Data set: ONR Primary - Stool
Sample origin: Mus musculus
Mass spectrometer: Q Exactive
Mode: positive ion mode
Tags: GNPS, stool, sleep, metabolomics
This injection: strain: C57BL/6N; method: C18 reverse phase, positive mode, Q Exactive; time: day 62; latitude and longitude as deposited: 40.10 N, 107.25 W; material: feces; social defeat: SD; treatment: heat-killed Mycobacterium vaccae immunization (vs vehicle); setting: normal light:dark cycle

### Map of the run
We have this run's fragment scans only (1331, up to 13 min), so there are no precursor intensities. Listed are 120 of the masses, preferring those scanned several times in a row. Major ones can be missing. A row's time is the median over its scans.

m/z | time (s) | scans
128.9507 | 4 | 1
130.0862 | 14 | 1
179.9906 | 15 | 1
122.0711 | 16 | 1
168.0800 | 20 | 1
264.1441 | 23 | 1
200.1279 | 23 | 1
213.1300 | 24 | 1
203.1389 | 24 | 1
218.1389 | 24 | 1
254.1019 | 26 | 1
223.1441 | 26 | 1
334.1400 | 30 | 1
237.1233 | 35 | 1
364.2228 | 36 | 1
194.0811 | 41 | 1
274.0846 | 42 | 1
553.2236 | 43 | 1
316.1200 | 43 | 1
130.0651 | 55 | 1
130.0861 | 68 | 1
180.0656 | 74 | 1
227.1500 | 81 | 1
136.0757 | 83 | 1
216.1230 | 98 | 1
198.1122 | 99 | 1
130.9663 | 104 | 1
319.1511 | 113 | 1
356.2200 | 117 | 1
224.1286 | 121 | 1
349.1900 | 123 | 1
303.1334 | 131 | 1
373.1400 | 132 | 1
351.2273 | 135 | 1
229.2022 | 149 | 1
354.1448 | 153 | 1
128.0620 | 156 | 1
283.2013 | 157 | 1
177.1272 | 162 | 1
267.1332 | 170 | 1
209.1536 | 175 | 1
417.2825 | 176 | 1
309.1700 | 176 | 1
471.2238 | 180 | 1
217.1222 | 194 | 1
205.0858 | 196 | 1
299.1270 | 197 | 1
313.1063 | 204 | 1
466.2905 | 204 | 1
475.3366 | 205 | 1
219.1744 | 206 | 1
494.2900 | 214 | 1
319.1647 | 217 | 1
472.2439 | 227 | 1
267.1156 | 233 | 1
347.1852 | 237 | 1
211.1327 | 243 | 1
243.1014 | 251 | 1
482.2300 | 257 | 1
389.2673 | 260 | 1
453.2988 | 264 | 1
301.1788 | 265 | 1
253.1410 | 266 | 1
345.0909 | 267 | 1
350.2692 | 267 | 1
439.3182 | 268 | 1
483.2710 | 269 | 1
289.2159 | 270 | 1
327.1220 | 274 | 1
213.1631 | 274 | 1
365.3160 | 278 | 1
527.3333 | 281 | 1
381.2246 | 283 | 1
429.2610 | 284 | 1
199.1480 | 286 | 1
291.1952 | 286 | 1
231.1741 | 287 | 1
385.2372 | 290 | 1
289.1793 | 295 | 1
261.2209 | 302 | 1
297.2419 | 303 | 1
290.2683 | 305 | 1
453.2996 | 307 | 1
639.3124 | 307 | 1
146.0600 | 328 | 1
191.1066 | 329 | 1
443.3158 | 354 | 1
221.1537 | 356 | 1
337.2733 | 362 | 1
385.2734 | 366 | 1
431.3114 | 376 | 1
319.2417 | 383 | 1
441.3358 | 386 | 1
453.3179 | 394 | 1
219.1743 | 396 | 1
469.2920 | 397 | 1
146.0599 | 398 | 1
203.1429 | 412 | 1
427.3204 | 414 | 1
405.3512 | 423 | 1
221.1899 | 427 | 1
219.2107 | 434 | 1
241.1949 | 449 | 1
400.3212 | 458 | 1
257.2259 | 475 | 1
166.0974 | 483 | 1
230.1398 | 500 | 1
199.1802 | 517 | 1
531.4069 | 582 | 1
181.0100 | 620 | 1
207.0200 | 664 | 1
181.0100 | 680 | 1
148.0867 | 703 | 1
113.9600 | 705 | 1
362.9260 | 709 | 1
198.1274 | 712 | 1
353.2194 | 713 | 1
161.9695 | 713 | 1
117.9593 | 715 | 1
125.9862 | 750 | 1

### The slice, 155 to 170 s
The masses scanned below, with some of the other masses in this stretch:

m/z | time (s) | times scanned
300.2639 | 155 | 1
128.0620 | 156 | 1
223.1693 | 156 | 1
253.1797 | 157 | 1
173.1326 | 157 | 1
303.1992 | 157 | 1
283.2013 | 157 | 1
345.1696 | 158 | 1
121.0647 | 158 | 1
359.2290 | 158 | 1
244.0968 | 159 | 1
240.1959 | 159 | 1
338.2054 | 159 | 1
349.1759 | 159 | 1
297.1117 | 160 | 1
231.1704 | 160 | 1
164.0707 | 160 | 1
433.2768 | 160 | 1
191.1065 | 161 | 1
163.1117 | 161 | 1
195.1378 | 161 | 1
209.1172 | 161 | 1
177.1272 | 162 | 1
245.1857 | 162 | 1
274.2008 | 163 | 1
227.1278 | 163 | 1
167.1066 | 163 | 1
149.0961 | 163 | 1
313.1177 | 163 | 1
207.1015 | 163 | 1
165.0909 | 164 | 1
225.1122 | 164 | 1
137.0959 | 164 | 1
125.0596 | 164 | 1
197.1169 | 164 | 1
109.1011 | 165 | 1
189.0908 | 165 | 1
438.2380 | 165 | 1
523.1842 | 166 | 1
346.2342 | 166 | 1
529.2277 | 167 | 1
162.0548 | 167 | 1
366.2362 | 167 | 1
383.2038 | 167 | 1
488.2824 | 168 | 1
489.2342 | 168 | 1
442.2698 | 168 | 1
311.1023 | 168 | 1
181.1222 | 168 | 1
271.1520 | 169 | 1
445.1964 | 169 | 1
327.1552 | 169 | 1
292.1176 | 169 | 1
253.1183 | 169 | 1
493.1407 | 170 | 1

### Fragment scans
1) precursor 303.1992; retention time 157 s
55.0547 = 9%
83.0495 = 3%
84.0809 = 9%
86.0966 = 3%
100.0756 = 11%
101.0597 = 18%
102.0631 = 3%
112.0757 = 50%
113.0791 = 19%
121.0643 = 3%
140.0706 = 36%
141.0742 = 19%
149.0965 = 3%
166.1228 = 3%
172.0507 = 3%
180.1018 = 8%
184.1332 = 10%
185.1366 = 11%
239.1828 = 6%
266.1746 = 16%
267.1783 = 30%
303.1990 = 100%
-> Ion formula probably C15H28NO5+. What was isolated is the M+1 isotope of that ion.

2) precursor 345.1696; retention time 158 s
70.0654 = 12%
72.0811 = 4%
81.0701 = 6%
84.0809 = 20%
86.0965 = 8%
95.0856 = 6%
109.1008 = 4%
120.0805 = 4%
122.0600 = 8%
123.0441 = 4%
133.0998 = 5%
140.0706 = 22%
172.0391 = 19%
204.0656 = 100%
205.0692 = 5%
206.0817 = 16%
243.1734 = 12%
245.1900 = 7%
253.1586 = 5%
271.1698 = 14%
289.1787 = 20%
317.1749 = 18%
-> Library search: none. Formula: undetermined. Neutral losses: CO to 317.1749, C2H2O3 to 271.1698. By mass alone: 140.0706 C7H10NO2+, 122.0600 C7H8NO+, 95.0856 C7H11+, 86.0965 C5H12N+, 84.0809 C5H10N+, 81.0701 C6H9+, 70.0654 C4H8N+.

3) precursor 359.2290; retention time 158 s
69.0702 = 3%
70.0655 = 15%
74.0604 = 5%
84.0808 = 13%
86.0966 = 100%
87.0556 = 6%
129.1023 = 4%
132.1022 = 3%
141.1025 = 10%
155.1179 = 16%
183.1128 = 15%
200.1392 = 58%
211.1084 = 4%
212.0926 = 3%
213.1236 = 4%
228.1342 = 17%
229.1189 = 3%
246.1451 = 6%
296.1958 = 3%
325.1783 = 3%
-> Tentatively Leu-Asn-Ile, CCC(C)C(NC(=O)C(CC(N)=O)NC(=O)C(N)CC(C)C)C(=O)O or a related isomer (C16H30N4O5, [M+H]+).
Peaks: 246.1451 = C10H20N3O4+ loss of C6H11NO; 228.1342 = C10H18N3O3+ loss of C6H13NO2; 200.1392 = C9H18N3O2+ loss of C7H13NO3; 183.1128 = C9H15N2O2+ loss of C7H16N2O3; 155.1179 = C8H15N2O+; 141.1025 = C7H13N2O+; 129.1023 = C6H13N2O+; 87.0556 = C3H7N2O+; 86.0966 = C5H12N+; 84.0808 = C5H10N+; 74.0604 = C3H8NO+; 70.0655 = C4H8N+
Possible structures for C16H30N4O5 [M+H]+ (probability): 0.17 Leu-Asn-Ile, CCC(C)C(NC(=O)C(CC(N)=O)NC(=O)C(N)CC(C)C)C(=O)O; 0.12 Ile-Asn-Ile, CCC(C)C(N)C(=O)NC(CC(N)=O)C(=O)NC(C(=O)O)C(C)CC; 0.07 Ile-Asn-Leu, CCC(C)C(N)C(=O)NC(CC(N)=O)C(=O)NC(CC(C)C)C(=O)O; 0.06 Leu-Asn-Leu, CC(C)CC(N)C(=O)NC(CC(N)=O)C(=O)NC(CC(C)C)C(=O)O; 0.58 something else

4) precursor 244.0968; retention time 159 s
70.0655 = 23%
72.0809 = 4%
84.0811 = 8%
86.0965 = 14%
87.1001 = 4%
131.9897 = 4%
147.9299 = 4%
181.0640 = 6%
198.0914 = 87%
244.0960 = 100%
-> The ion is C14H14NO3+.
Peaks: 244.0960 = precursor; 198.0914 = C13H12NO+ loss of CH2O2; 181.0640 = C13H9O+ loss of CH5NO2; 70.0655 = C4H8N+ loss of C10H6O3

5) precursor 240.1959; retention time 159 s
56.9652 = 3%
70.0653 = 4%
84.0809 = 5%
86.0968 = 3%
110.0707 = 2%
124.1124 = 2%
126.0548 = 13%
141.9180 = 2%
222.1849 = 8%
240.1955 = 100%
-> Ion formula probably C14H26NO2+.
Peaks: 240.1955 = precursor; 222.1849 = C14H24NO+ loss of H2O; 126.0548 = C6H8NO2+ loss of C8H18; 124.1124 = C8H14N+ loss of C6H12O2; 86.0968 = C5H12N+ loss of C9H14O2; 84.0809 = C5H10N+ loss of C9H16O2; 70.0653 = C4H8N+ loss of C10H18O2

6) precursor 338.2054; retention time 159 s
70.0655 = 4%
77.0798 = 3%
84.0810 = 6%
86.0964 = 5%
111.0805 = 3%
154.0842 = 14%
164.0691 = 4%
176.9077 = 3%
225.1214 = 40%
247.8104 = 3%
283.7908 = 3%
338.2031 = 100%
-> Ion C15H29N3NaO4+, likely [M+Na]+ of C15H29N3O4; structure open.
Peaks: 338.2031 = precursor; 225.1214 = C9H18N2NaO3+ loss of C6H11NO; 164.0691 = C7H11NNaO2+ loss of C8H18N2O2; 154.0842 = C6H13NNaO2+ loss of C9H16N2O2; 111.0805 = C7H11O+; 86.0964 = C5H12N+; 84.0810 = C5H10N+; 70.0655 = C4H8N+

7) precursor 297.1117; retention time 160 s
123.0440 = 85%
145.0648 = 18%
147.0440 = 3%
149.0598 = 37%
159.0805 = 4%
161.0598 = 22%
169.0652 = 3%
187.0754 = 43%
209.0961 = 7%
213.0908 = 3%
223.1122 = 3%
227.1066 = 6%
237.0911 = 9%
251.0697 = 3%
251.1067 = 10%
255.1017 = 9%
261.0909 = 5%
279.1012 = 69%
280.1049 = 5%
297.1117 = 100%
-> The ion is C18H17O4+.
Peaks: 297.1117 = precursor; 279.1012 = C18H15O3+ loss of H2O; 261.0909 = C18H13O2+ loss of 2 H2O; 255.1017 = C16H15O3+ loss of C2H2O; 251.1067 = C17H15O2+ loss of CH2O2; 237.0911 = C16H13O2+ loss of C2H4O2; 227.1066 = C15H15O2+ loss of C3H2O2; 223.1122 = C16H15O+ loss of C2H2O3; 209.0961 = C15H13O+ loss of C3H4O3; 187.0754 = C12H11O2+ loss of C6H6O2; 161.0598 = C10H9O2+ loss of C8H8O2; 159.0805 = C11H11O+ loss of C7H6O3; 149.0598 = C9H9O2+ loss of C9H8O2; 145.0648 = C10H9O+ loss of C8H8O3; 123.0440 = C7H7O2+ loss of C11H10O2

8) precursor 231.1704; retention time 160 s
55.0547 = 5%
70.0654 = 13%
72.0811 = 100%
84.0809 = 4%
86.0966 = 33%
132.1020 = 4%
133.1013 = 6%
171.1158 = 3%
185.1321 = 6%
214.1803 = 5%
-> C11H22N2O3, seen as [M+H]+. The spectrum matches ValylIsoleucine, CCC(C)C(NC(=O)C(N)C(C)C)C(=O)O (MSI level 2). Regioisomers cannot be ruled out by MS2.
Peaks: 132.1020 = C6H14NO2+ loss of C5H9NO; 86.0966 = C5H12N+ loss of C6H11NO3; 84.0809 = C5H10N+ loss of C6H13NO3; 72.0811 = C4H10N+ loss of C7H13NO3; 70.0654 = C4H8N+ loss of C7H15NO3; 55.0547 = C4H7+ loss of C7H16N2O3

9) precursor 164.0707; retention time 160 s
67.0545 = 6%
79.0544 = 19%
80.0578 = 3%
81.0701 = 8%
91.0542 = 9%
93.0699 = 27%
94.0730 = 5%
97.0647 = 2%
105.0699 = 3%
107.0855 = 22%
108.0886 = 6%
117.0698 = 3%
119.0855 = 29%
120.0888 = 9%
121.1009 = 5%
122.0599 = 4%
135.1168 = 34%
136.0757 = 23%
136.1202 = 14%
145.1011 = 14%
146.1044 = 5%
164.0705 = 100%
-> Ion formula probably C9H10NO2+. This scan alone may not settle the call.

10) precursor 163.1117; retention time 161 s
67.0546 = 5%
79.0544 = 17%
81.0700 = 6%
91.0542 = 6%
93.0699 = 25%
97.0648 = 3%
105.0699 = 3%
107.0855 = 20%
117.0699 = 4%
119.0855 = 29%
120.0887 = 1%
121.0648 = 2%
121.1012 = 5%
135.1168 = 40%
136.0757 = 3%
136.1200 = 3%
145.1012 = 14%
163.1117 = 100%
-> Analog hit: 3-(2-methylpropyl)-3a,4,5,6-tetrahydro-2-benzofuran-1(3h)-one | CC(C)CC1OC(=O)C2=CCCCC21 | [M+H-H2O]+ | delta -14.0157 | -CH2. That gives C11H15O+. Treat the relationship as a lead only.
Peaks: 163.1117 = precursor; 145.1012 = C11H13+ loss of H2O; 135.1168 = C10H15+ loss of CO; 121.1012 = C9H13+ loss of C2H2O; 121.0648 = C8H9O+ loss of C3H6; 119.0855 = C9H11+ loss of C2H4O; 117.0699 = C9H9+ loss of C2H6O; 107.0855 = C8H11+ loss of C3H4O; 105.0699 = C8H9+ loss of C3H6O; 97.0648 = C6H9O+ loss of C5H6; 93.0699 = C7H9+ loss of C4H6O; 91.0542 = C7H7+ loss of C4H8O; 81.0700 = C6H9+ loss of C5H6O; 79.0544 = C6H7+ loss of C5H8O; 67.0546 = C5H7+ loss of C6H8O

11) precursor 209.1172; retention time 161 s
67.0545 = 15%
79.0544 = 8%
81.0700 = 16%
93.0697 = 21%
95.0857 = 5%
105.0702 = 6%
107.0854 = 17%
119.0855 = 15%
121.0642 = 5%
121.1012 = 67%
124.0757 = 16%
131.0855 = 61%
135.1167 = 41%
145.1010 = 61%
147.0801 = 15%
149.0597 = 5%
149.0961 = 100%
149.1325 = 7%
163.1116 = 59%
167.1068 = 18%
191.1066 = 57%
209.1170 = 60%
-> Ion C12H17O3+, likely [M+H]+ of C12H16O3; structure open.
Peaks: 209.1170 = precursor; 191.1066 = C12H15O2+ loss of H2O; 167.1068 = C10H15O2+ loss of C2H2O; 163.1116 = C11H15O+ loss of CH2O2; 149.0961 = C10H13O+ loss of C2H4O2; 149.0597 = C9H9O2+ loss of C3H8O; 147.0801 = C10H11O+ loss of C2H6O2; 145.1010 = C11H13+ loss of CH2O2 + H2O; 135.1167 = C10H15+ loss of C2H2O3; 131.0855 = C10H11+ loss of C2H6O3; 121.1012 = C9H13+ loss of C3H4O3; 121.0642 = C8H9O+ loss of C4H8O2; 119.0855 = C9H11+ loss of C3H6O3; 107.0854 = C8H11+ loss of C4H6O3; 105.0702 = C8H9+ loss of C4H8O3; 95.0857 = C7H11+ loss of C5H6O3; 93.0697 = C7H9+ loss of C5H8O3; 81.0700 = C6H9+ loss of C6H8O3; 79.0544 = C6H7+ loss of C6H10O3; 67.0545 = C5H7+ loss of C7H10O3

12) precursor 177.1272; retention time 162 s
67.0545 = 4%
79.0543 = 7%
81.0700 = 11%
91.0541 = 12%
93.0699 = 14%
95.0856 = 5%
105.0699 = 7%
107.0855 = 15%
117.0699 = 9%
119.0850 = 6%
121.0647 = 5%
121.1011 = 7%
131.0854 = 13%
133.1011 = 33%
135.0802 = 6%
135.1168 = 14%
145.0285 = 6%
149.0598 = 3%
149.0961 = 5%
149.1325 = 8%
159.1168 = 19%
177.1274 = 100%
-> The ion is C12H17O+.
Peaks: 177.1274 = precursor; 159.1168 = C12H15+ loss of H2O; 149.1325 = C11H17+ loss of CO; 149.0961 = C10H13O+ loss of C2H4; 135.1168 = C10H15+ loss of C2H2O; 135.0802 = C9H11O+ loss of C3H6; 133.1011 = C10H13+ loss of C2H4O; 131.0854 = C10H11+ loss of C2H6O; 121.1011 = C9H13+ loss of C3H4O; 121.0647 = C8H9O+ loss of C4H8; 119.0850 = C9H11+ loss of C3H6O; 117.0699 = C9H9+ loss of C3H8O; 107.0855 = C8H11+ loss of C4H6O; 105.0699 = C8H9+ loss of C4H8O; 95.0856 = C7H11+ loss of C5H6O; 93.0699 = C7H9+ loss of C5H8O; 91.0541 = C7H7+ loss of C5H10O; 81.0700 = C6H9+ loss of C6H8O; 79.0543 = C6H7+ loss of C6H10O; 67.0545 = C5H7+ loss of C7H10O

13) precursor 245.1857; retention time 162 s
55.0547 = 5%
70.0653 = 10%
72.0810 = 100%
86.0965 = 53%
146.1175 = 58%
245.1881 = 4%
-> Ion C12H25N2O3+, likely [M+H]+ of C12H24N2O3; structure open. Likely class: Carboxylic acids and derivatives.
Peaks: 245.1881 = precursor; 146.1175 = C7H16NO2+ loss of C5H9NO; 86.0965 = C5H12N+ loss of C7H13NO3; 72.0810 = C4H10N+ loss of C8H15NO3; 70.0653 = C4H8N+ loss of C8H17NO3; 55.0547 = C4H7+ loss of C8H18N2O3

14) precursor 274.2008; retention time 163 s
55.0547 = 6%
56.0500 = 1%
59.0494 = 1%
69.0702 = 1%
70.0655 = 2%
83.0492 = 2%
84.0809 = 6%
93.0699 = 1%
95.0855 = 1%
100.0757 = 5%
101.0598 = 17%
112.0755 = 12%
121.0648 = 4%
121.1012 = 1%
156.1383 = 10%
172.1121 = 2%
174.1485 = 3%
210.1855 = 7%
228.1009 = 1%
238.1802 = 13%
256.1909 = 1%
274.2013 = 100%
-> Ion C14H28NO4+, likely [M+H]+ of C14H27NO4; structure open. Likely class: Fatty Acyls.
Peaks: 274.2013 = precursor; 256.1909 = C14H26NO3+ loss of H2O; 238.1802 = C14H24NO2+ loss of 2 H2O; 210.1855 = C13H24NO+ loss of CH2O2 + H2O; 174.1485 = C9H20NO2+ loss of C5H8O2; 172.1121 = C12H14N+; 156.1383 = C9H18NO+ loss of C5H10O3; 121.1012 = C9H13+; 121.0648 = C8H9O+; 112.0755 = C6H10NO+ loss of C8H18O3; 101.0598 = C5H9O2+ loss of C9H19NO2; 100.0757 = C5H10NO+ loss of C9H18O3; 95.0855 = C7H11+ loss of C7H17NO4; 93.0699 = C7H9+; 84.0809 = C5H10N+ loss of C9H18O4; 83.0492 = C5H7O+ loss of C9H21NO3; 70.0655 = C4H8N+; 69.0702 = C5H9+; 59.0494 = C3H7O+; 56.0500 = C3H6N+; 55.0547 = C4H7+
Possible structures for C14H27NO4 [M+H]+ (probability): 0.16 O=C(O)CCCCCCCCNCCCCC(=O)O (in silico); 0.84 something else

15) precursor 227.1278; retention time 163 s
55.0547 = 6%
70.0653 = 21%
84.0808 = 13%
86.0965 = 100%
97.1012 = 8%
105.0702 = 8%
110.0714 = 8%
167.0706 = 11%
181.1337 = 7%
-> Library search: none. Formula: undetermined. By mass alone: 167.0706 C9H11O3+, 110.0714 C5H8N3+, 105.0702 C8H9+, 97.1012 C7H13+, 86.0965 C5H12N+, 84.0808 C5H10N+, 70.0653 C4H8N+, 55.0547 C4H7+.

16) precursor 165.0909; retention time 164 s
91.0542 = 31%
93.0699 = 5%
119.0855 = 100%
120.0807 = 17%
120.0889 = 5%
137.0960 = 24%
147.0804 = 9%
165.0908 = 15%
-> Formula only (level 4): ion C10H13O2+; adduct uncertain.
Peaks: 165.0908 = precursor; 147.0804 = C10H11O+ loss of H2O; 137.0960 = C9H13O+ loss of CO; 119.0855 = C9H11+ loss of CH2O2; 93.0699 = C7H9+ loss of C3H4O2; 91.0542 = C7H7+ loss of C3H6O2

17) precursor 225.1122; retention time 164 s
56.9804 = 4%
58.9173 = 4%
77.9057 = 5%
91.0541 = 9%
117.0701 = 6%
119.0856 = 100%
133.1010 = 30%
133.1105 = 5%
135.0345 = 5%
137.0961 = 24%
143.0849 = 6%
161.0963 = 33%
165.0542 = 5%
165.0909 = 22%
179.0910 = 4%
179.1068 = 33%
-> The ion is C12H17O4+.
Peaks: 179.1068 = C11H15O2+ loss of CH2O2; 165.0909 = C10H13O2+ loss of C2H4O2; 165.0542 = C9H9O3+ loss of C3H8O; 161.0963 = C11H13O+ loss of CH2O2 + H2O; 143.0849 = C11H11+; 137.0961 = C9H13O+ loss of C3H4O3; 133.1010 = C10H13+ loss of C2H4O4; 119.0856 = C9H11+ loss of C3H6O4; 117.0701 = C9H9+ loss of C3H8O4; 91.0541 = C7H7+ loss of C5H10O4

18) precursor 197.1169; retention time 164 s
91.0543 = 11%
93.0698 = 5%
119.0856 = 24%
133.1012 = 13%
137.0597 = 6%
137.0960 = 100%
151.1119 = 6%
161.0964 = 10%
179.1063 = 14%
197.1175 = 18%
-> The ion is C11H17O3+.
Peaks: 197.1175 = precursor; 179.1063 = C11H15O2+ loss of H2O; 161.0964 = C11H13O+ loss of 2 H2O; 151.1119 = C10H15O+ loss of CH2O2; 137.0960 = C9H13O+ loss of C2H4O2; 137.0597 = C8H9O2+ loss of C3H8O; 133.1012 = C10H13+ loss of CH2O2 + H2O; 119.0856 = C9H11+ loss of C2H6O3; 93.0698 = C7H9+ loss of C4H8O3; 91.0543 = C7H7+ loss of C4H10O3

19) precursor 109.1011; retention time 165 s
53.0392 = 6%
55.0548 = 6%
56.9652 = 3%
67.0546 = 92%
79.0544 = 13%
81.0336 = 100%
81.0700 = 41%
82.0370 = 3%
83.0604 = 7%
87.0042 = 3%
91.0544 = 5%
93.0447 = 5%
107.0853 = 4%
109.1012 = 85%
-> The ion is C8H13+.
Peaks: 109.1012 = precursor; 81.0700 = C6H9+ loss of C2H4; 79.0544 = C6H7+ loss of C2H6; 67.0546 = C5H7+ loss of C3H6; 55.0548 = C4H7+ loss of C4H6; 53.0392 = C4H5+ loss of C4H8

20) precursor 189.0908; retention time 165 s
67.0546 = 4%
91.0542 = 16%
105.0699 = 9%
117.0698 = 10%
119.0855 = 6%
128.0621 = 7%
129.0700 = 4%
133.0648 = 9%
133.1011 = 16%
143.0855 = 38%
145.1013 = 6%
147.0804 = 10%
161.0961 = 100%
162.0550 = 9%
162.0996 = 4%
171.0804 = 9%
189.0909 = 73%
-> The ion is C12H13O2+.
Peaks: 189.0909 = precursor; 171.0804 = C12H11O+ loss of H2O; 161.0961 = C11H13O+ loss of CO; 147.0804 = C10H11O+ loss of C2H2O; 145.1013 = C11H13+ loss of CO2; 143.0855 = C11H11+ loss of CH2O2; 133.1011 = C10H13+ loss of C2O2; 133.0648 = C9H9O+ loss of C3H4O; 119.0855 = C9H11+ loss of C3H2O2; 117.0698 = C9H9+ loss of C3H4O2; 105.0699 = C8H9+ loss of C4H4O2; 91.0542 = C7H7+ loss of C5H6O2; 67.0546 = C5H7+ loss of C7H6O2

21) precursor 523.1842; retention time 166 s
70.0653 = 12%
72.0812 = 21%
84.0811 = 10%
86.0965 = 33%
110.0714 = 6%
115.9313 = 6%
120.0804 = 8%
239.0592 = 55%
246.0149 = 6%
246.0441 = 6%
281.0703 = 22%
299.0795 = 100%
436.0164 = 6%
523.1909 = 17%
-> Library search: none. Formula: undetermined. By mass alone: 120.0804 C8H10N+, 110.0714 C5H8N3+, 86.0965 C5H12N+, 84.0811 C5H10N+, 72.0812 C4H10N+, 70.0653 C4H8N+.

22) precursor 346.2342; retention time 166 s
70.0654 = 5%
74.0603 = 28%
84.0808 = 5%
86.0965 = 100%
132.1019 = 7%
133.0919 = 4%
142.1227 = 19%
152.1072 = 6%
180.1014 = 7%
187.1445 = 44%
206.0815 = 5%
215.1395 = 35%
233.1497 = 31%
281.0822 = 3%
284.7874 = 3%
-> Ion C16H32N3O5+, likely [M+H]+ of C16H31N3O5; structure open.
Peaks: 233.1497 = C10H21N2O4+ loss of C6H11NO; 215.1395 = C10H19N2O3+ loss of C6H13NO2; 187.1445 = C9H19N2O2+ loss of C7H13NO3; 180.1014 = C10H14NO2+; 152.1072 = C9H14NO+ loss of C7H18N2O4; 142.1227 = C8H16NO+; 132.1019 = C6H14NO2+; 86.0965 = C5H12N+; 84.0808 = C5H10N+; 74.0603 = C3H8NO+; 70.0654 = C4H8N+
Possible structures for C16H31N3O5 [M+H]+ (probability): 0.13 Thr-Ile-Ile, CCC(C)C(NC(=O)C(NC(=O)C(N)C(C)O)C(C)CC)C(=O)O; 0.07 Thr-Ile-Leu, CCC(C)C(NC(=O)C(N)C(C)O)C(=O)NC(CC(C)C)C(=O)O; 0.05 Thr-Leu-Ile, CCC(C)C(NC(=O)C(CC(C)C)NC(=O)C(N)C(C)O)C(=O)O; 0.75 something else

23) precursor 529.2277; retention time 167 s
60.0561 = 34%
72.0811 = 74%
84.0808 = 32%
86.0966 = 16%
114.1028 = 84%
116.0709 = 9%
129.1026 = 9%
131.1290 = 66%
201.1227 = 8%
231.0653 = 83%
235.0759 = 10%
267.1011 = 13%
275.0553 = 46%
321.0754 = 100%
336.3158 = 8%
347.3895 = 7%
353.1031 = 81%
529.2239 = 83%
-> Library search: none. Formula: undetermined. By mass alone: 131.1290 C5H15N4+, 129.1026 C6H13N2O+, 116.0709 C5H10NO2+, 114.1028 C5H12N3+, 86.0966 C5H12N+, 84.0808 C5H10N+, 72.0811 C4H10N+.

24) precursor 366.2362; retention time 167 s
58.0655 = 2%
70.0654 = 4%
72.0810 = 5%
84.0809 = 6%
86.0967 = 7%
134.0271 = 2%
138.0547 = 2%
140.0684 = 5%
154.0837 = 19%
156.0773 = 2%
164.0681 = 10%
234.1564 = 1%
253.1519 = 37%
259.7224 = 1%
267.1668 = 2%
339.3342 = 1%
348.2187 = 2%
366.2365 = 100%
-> Ion C17H33N3NaO4+, likely [M+Na]+ of C17H33N3O4; structure open.
Peaks: 366.2365 = precursor; 267.1668 = C12H24N2NaO3+ loss of C5H9NO; 253.1519 = C11H22N2NaO3+ loss of C6H11NO; 164.0681 = C7H11NNaO2+; 156.0773 = C6H10N3O2+; 154.0837 = C6H13NNaO2+; 140.0684 = C5H11NNaO2+; 138.0547 = C7H8NO2+; 86.0967 = C5H12N+; 84.0809 = C5H10N+; 72.0810 = C4H10N+; 70.0654 = C4H8N+; 58.0655 = C3H8N+

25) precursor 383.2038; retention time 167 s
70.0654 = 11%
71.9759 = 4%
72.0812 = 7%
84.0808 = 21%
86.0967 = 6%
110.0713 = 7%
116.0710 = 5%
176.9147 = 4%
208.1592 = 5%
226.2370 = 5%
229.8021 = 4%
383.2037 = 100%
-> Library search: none. Formula: undetermined. By mass alone: 116.0710 C5H10NO2+, 110.0713 C5H8N3+, 86.0967 C5H12N+, 84.0808 C5H10N+, 72.0812 C4H10N+, 70.0654 C4H8N+.

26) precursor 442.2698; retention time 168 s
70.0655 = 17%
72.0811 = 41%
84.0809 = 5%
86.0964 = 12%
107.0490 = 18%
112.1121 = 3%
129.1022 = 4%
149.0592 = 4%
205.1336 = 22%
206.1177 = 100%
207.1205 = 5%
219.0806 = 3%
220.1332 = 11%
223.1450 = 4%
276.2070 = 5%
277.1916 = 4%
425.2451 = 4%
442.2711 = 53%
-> Ion C25H36N3O4+, likely [M+H]+ of C25H35N3O4; structure open.
Peaks: 442.2711 = precursor; 425.2451 = C25H33N2O4+ loss of NH3; 277.1916 = C16H25N2O2+ loss of C9H11NO2; 276.2070 = C16H26N3O+ loss of C9H10O3; 220.1332 = C13H18NO2+; 206.1177 = C12H16NO2+; 205.1336 = C12H17N2O+; 149.0592 = C9H9O2+; 107.0490 = C7H7O+; 86.0964 = C5H12N+; 84.0809 = C5H10N+; 72.0811 = C4H10N+; 70.0655 = C4H8N+
Possible structures for C25H35N3O4 [M+H]+ (probability): 0.17 NCCCCN(CCCNC(=O)CCc1ccc(O)cc1)C(=O)CCc1ccc(O)cc1 (in silico); 0.03 O=C(CCc1ccc(O)cc1)NCCCCNCCCNC(=O)CCc1ccc(O)cc1 (in silico); 0.80 something else

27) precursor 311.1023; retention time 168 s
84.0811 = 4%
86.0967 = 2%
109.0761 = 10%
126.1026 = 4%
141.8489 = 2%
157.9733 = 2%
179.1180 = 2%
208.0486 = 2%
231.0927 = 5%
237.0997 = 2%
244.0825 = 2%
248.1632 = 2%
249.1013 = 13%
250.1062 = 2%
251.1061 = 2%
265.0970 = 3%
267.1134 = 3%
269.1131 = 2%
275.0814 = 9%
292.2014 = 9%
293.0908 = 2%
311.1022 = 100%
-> Ion formula probably C17H15N2O4+.
Peaks: 311.1022 = precursor; 293.0908 = C17H13N2O3+ loss of H2O; 275.0814 = C17H11N2O2+ loss of 2 H2O; 267.1134 = C16H15N2O2+ loss of CO2; 265.0970 = C16H13N2O2+ loss of CH2O2; 249.1013 = C16H13N2O+ loss of CH2O3; 231.0927 = C16H11N2+ loss of CH4O4; 208.0486 = C9H8N2O4+•; 109.0761 = C6H9N2+

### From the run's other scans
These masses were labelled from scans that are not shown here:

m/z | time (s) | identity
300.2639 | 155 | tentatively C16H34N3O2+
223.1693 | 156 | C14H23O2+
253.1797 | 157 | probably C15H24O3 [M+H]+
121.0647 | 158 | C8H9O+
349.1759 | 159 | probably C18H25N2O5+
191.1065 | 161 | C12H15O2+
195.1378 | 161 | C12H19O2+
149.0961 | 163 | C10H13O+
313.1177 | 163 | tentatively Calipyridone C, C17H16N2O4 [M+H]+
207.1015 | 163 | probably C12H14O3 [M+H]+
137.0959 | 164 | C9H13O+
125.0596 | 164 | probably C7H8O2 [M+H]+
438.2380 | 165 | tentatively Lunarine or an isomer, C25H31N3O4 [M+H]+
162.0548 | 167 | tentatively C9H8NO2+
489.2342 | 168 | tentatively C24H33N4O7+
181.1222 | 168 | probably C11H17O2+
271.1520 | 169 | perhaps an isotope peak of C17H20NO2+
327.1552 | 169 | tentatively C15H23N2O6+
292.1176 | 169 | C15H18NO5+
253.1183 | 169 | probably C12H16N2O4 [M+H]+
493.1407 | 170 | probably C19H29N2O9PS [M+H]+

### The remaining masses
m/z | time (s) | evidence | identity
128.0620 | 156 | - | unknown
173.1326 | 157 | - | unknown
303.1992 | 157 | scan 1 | perhaps an isotope peak of C15H28NO5+
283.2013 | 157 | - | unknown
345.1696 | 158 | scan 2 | unknown
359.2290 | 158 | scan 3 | tentatively Leu-Asn-Ile or an isomer, C16H30N4O5 [M+H]+
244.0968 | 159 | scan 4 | C14H14NO3+
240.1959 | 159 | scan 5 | tentatively C14H26NO2+
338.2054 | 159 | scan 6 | probably C15H29N3O4 [M+Na]+
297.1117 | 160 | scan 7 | C18H17O4+
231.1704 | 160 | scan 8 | putatively ValylIsoleucine or an isomer, C11H22N2O3 [M+H]+
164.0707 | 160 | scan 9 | tentatively C9H10NO2+
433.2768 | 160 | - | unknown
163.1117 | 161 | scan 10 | C11H15O+
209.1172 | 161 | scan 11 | probably C12H16O3 [M+H]+
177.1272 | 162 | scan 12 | C12H17O+
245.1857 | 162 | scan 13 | probably C12H24N2O3 [M+H]+
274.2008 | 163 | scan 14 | probably C14H27NO4 [M+H]+
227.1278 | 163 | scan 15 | unknown
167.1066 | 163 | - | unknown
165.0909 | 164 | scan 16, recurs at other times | C10H13O2+ (perhaps background, or a peak's tail)
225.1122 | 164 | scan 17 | C12H17O4+
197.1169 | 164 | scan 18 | C11H17O3+
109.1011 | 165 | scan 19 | C8H13+
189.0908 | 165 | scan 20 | C12H13O2+
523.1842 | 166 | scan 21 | unknown
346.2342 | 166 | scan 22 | probably C16H31N3O5 [M+H]+
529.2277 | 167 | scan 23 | unknown
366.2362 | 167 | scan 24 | probably C17H33N3O4 [M+Na]+
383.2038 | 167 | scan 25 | unknown
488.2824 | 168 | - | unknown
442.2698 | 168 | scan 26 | probably C25H35N3O4 [M+H]+
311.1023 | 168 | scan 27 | tentatively C17H15N2O4+
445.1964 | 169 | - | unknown